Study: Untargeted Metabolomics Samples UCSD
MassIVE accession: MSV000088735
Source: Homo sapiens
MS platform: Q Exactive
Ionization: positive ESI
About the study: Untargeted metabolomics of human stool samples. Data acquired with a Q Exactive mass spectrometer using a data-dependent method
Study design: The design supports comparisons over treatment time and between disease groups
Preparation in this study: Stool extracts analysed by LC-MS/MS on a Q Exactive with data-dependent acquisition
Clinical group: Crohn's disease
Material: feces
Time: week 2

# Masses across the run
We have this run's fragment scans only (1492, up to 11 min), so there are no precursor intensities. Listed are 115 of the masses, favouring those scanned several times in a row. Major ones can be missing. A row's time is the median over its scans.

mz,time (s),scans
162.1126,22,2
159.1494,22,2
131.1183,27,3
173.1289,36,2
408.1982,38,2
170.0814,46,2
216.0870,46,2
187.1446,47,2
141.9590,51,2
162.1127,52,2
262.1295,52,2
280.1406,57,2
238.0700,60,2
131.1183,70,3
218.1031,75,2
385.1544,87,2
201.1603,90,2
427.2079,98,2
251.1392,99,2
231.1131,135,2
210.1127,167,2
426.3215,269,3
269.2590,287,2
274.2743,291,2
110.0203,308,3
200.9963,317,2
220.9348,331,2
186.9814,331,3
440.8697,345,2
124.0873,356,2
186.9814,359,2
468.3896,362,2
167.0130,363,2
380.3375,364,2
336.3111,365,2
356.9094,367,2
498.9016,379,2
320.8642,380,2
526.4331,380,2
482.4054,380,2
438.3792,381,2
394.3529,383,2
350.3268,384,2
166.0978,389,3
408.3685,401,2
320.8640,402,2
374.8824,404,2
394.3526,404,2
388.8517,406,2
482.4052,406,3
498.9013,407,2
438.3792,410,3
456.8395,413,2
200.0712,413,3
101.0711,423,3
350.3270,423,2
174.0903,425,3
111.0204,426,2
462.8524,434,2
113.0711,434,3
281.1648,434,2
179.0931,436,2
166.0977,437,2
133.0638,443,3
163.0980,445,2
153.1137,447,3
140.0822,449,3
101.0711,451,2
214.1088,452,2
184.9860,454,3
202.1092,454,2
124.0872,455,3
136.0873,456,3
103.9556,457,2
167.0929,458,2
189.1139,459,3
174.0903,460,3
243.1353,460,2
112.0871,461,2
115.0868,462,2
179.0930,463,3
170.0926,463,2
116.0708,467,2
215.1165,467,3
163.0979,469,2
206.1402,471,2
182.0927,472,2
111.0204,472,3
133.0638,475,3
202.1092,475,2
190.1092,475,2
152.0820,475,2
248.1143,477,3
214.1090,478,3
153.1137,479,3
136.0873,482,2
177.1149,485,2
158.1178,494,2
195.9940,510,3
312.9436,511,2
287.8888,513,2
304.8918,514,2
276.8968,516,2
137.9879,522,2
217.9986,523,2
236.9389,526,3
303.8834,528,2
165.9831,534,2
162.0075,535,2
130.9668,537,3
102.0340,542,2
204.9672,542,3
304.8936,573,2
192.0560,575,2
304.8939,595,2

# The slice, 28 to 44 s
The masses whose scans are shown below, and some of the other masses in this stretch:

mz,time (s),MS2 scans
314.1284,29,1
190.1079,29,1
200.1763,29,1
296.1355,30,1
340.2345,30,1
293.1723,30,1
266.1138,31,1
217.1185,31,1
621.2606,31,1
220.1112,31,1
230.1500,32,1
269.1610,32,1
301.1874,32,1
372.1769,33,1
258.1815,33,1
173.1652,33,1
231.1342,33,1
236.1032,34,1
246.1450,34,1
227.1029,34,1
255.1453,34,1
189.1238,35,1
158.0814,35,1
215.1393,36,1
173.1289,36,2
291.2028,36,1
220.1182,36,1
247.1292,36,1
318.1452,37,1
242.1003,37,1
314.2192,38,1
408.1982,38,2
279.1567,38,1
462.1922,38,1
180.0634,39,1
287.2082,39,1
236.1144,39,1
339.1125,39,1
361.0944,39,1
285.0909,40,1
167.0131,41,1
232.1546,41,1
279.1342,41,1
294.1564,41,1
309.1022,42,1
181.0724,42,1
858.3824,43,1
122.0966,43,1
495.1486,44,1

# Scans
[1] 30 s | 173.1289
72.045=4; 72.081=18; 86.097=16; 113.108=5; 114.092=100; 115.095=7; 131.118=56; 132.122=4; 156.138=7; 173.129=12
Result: Composition C8H17N2O2+; not identified further. Class: Carboxylic acids and derivatives. Possibly formed in the source.

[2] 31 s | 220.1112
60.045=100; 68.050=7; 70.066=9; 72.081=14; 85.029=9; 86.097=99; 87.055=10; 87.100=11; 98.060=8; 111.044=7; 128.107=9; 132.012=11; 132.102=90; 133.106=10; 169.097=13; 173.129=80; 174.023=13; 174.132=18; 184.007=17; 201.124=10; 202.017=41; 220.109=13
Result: Ranked ion formulas (unconfirmed): C8H18N3O2S+ 0.19. Small ions: 173.129 C8H17N2O2+, 132.102 C6H14NO2+, 86.097 C5H12N+, 72.081 C4H10N+, 60.045 C2H6NO+. Possible markers: 86.097 (leucine or isoleucine immonium).

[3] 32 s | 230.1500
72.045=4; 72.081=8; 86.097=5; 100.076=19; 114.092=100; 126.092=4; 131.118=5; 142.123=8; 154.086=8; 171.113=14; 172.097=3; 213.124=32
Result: C10H20N3O3+; most likely C10H19N3O3 as [M+H]+. No structure assigned.
Possible structures for C10H19N3O3 [M+H]+ (probability):
CC(=O)NCCCCNC(=O)CCC(N)=O (in silico): 23%
something else: 77%

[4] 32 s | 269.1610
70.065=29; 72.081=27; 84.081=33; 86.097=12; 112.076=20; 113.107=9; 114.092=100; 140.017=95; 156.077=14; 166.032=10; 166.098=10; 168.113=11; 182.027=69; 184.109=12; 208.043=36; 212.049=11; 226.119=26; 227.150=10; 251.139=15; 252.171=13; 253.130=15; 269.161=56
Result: Tentative composition C12H21N4O3+.

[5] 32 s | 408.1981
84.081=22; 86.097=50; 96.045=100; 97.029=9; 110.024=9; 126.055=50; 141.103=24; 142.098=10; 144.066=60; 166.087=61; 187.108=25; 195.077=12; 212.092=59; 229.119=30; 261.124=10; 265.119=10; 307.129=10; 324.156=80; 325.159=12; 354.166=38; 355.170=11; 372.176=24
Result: C16H30N3O9+; most likely C16H29N3O9 as [M+H]+. No structure assigned.

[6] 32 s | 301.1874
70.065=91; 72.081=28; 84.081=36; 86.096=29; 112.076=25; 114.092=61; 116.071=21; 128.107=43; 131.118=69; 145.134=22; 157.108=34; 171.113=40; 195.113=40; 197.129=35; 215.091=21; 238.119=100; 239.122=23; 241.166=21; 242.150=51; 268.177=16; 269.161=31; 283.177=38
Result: C13H25N4O4+; most likely C13H24N4O4 as [M+H]+. No structure assigned.
Possible structures for C13H24N4O4 [M+H]+ (probability):
CC(=O)NCCCCNC(=O)C(CCC(N)=O)NC(C)=O (in silico): 19%
N'-(4-acetamidobutyl)-N-(4-formamidobutyl)oxamide, CC(=O)NCCCCNC(=O)C(=O)NCCCCNC=O: 7%
something else: 74%

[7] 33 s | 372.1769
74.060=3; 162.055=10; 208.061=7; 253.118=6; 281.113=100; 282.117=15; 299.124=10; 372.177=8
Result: Composition C16H26N3O7+; not identified further. Class: Benzene and substituted derivatives.

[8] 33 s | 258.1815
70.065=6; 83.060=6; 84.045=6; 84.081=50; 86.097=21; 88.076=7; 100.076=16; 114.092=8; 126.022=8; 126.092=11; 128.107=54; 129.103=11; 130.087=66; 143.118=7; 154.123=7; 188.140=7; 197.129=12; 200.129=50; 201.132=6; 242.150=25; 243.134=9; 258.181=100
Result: C12H24N3O3+; most likely C12H23N3O3 as [M+H]+. No structure assigned. Class: Carboxylic acids and derivatives.

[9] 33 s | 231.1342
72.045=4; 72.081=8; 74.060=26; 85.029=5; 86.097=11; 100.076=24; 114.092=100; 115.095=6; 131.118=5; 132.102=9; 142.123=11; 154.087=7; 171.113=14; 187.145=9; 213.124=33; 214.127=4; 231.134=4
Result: C10H19N2O4+; most likely C10H18N2O4 as [M+H]+. No structure assigned.
Possible structures for C10H18N2O4 [M+H]+ (probability):
CC(=O)NCCCCNC(=O)CCC(=O)O (in silico): 20%
something else: 80%

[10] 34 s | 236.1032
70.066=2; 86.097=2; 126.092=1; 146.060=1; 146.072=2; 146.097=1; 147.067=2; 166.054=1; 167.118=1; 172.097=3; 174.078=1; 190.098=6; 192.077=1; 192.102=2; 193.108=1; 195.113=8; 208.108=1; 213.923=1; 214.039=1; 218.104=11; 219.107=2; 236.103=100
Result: Composition C11H14N3O3+; not identified further. A better scan would help confirm this.

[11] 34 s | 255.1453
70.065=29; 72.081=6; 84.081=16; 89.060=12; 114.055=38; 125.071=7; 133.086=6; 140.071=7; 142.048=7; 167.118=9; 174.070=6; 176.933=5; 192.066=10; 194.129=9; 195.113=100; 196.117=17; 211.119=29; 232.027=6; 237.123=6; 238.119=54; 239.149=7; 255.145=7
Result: C11H19N4O3+; most likely C11H18N4O3 as [M+H]+. No structure assigned.
Possible structures for C11H18N4O3 [M+H]+ (probability):
NC(=O)NCCCC1NC(=O)C2CCCN2C1=O (in silico): 13%
Argpyrimidine, Cc1nc(NCCCC(N)C(=O)O)nc(C)c1O: 5%
something else: 82%

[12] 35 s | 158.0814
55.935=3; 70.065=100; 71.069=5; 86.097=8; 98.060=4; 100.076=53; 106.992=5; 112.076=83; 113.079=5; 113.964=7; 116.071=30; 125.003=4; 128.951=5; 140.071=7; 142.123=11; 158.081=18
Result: Composition C7H12NO3+; not identified further. Possibly formed in the source.

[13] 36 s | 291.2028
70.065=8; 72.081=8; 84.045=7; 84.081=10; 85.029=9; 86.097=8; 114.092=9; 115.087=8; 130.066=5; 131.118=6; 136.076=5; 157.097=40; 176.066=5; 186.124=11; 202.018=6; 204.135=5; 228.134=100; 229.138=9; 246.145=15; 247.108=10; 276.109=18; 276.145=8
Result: Tentative composition C12H27N4O4+. This ion alone may not settle the call.

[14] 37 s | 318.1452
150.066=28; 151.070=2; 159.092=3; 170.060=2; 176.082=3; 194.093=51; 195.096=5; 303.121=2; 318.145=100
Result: C16H20N3O4+; most likely C16H19N3O4 as [M+H]+. No structure assigned.

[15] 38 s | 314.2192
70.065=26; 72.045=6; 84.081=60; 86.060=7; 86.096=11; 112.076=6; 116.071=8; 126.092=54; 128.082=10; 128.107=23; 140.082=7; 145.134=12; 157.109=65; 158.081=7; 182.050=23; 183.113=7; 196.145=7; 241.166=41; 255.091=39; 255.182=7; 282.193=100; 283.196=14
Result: Tentative composition C14H28N5O3+. This ion alone may not settle the call.

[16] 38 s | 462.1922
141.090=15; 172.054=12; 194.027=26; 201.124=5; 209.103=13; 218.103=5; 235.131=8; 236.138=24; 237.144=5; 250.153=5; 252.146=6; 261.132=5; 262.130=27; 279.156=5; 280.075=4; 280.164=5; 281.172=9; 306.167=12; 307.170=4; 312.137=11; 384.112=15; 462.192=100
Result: Unassigned.

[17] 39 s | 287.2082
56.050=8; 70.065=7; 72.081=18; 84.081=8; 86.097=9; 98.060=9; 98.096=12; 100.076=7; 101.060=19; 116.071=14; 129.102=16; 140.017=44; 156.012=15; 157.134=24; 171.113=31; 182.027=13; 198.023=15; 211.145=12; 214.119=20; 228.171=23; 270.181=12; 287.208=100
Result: Mass differences fit NH3 to 270.181. Small ions: 171.113 C8H15N2O2+, 157.134 C8H17N2O+, 129.102 C6H13N2O+, 116.071 C5H10NO2+, 72.081 C4H10N+.

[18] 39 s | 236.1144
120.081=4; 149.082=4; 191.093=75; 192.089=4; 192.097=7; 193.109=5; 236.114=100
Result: Tentative composition C10H14N5O2+.

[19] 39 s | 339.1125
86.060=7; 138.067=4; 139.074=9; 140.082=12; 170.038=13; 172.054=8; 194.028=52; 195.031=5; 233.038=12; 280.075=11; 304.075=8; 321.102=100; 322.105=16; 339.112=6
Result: Tentative composition C14H19N4O4S+.

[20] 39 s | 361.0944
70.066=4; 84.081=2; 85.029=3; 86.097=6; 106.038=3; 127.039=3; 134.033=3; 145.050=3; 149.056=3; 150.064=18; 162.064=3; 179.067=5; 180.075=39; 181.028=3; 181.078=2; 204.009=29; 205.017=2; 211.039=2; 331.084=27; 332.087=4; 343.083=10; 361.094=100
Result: Ranked ion formulas (unconfirmed): C14H18N4NaO4S+ 0.11. Mass differences fit H2O to 343.083, CH2O to 331.084. Small ions: 145.050 C6H9O4+, 127.039 C6H7O3+, 86.097 C5H12N+, 85.029 C4H5O2+, 70.066 C4H8N+. Possible markers: 86.097 (leucine or isoleucine immonium).

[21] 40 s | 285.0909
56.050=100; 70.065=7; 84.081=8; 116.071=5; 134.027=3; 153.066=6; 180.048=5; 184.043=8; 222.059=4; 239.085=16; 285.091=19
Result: C12H17N2O4S+; most likely C12H16N2O4S as [M+H]+. No structure assigned. Class: Carboxylic acids and derivatives.
Possible structures for C12H16N2O4S [M+H]+ (probability):
CC(=O)Nc1ccc(O)c(SCCC(N)C(=O)O)c1 (in silico): 22%
something else: 78%

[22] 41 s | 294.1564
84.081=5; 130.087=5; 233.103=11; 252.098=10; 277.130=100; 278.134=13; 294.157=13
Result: Tentative composition C13H20N5O3+.

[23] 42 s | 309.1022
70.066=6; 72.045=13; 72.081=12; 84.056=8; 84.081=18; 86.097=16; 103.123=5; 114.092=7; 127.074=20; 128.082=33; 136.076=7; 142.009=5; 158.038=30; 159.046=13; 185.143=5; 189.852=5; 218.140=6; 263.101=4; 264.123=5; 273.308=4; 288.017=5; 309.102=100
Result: Ranked ion formulas (unconfirmed): C13H17N4O3S+ 0.45. Small ions: 128.082 C5H10N3O+, 86.097 C5H12N+, 84.081 C5H10N+, 72.081 C4H10N+, 72.045 C3H6NO+. Possible markers: 86.097 (leucine or isoleucine immonium), 84.081 (lysine or pipecolate immonium).

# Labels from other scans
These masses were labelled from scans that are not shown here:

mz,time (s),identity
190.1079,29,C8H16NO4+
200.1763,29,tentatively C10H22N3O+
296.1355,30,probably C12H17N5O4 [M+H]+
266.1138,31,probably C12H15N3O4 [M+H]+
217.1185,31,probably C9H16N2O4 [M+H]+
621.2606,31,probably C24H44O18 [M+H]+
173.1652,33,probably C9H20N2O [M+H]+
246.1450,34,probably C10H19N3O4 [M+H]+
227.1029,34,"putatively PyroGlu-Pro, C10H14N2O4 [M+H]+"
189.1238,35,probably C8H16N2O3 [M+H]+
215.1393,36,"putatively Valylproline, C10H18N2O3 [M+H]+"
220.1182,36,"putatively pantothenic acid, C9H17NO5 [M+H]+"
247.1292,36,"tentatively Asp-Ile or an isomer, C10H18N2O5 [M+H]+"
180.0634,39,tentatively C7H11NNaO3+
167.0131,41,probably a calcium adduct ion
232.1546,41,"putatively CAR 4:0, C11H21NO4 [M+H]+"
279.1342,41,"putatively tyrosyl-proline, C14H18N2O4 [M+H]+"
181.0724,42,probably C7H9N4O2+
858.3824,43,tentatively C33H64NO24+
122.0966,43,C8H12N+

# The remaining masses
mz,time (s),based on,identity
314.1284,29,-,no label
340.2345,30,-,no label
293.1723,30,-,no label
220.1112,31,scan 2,no label
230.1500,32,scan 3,probably C10H19N3O3 [M+H]+
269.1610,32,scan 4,tentatively C12H21N4O3+
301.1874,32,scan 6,probably C13H24N4O4 [M+H]+
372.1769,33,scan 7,C16H26N3O7+
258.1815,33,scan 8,probably C12H23N3O3 [M+H]+
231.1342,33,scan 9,probably C10H18N2O4 [M+H]+
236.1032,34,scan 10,probably C11H14N3O3+
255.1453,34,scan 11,probably C11H18N4O3 [M+H]+
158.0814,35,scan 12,C7H12NO3+
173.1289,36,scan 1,C8H17N2O2+
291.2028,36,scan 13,tentatively C12H27N4O4+
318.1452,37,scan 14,probably C16H19N3O4 [M+H]+
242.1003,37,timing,probably [M+Na]+ of the molecule that gives 220.1182 (putatively pantothenic acid)
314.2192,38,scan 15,tentatively C14H28N5O3+
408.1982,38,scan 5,probably C16H29N3O9 [M+H]+
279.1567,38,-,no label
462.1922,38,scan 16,no label
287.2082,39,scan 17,no label
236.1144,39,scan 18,tentatively C10H14N5O2+
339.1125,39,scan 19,tentatively C14H19N4O4S+
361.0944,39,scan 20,no label
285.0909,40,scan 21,probably C12H16N2O4S [M+H]+
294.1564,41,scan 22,tentatively C13H20N5O3+
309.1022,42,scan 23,no label
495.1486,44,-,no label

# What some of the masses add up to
- At 36 s, 2 masses probably come from one molecule, putatively pantothenic acid (C9H17NO5): 220.1182 [M+H]+ and 242.1003 [M+Na]+.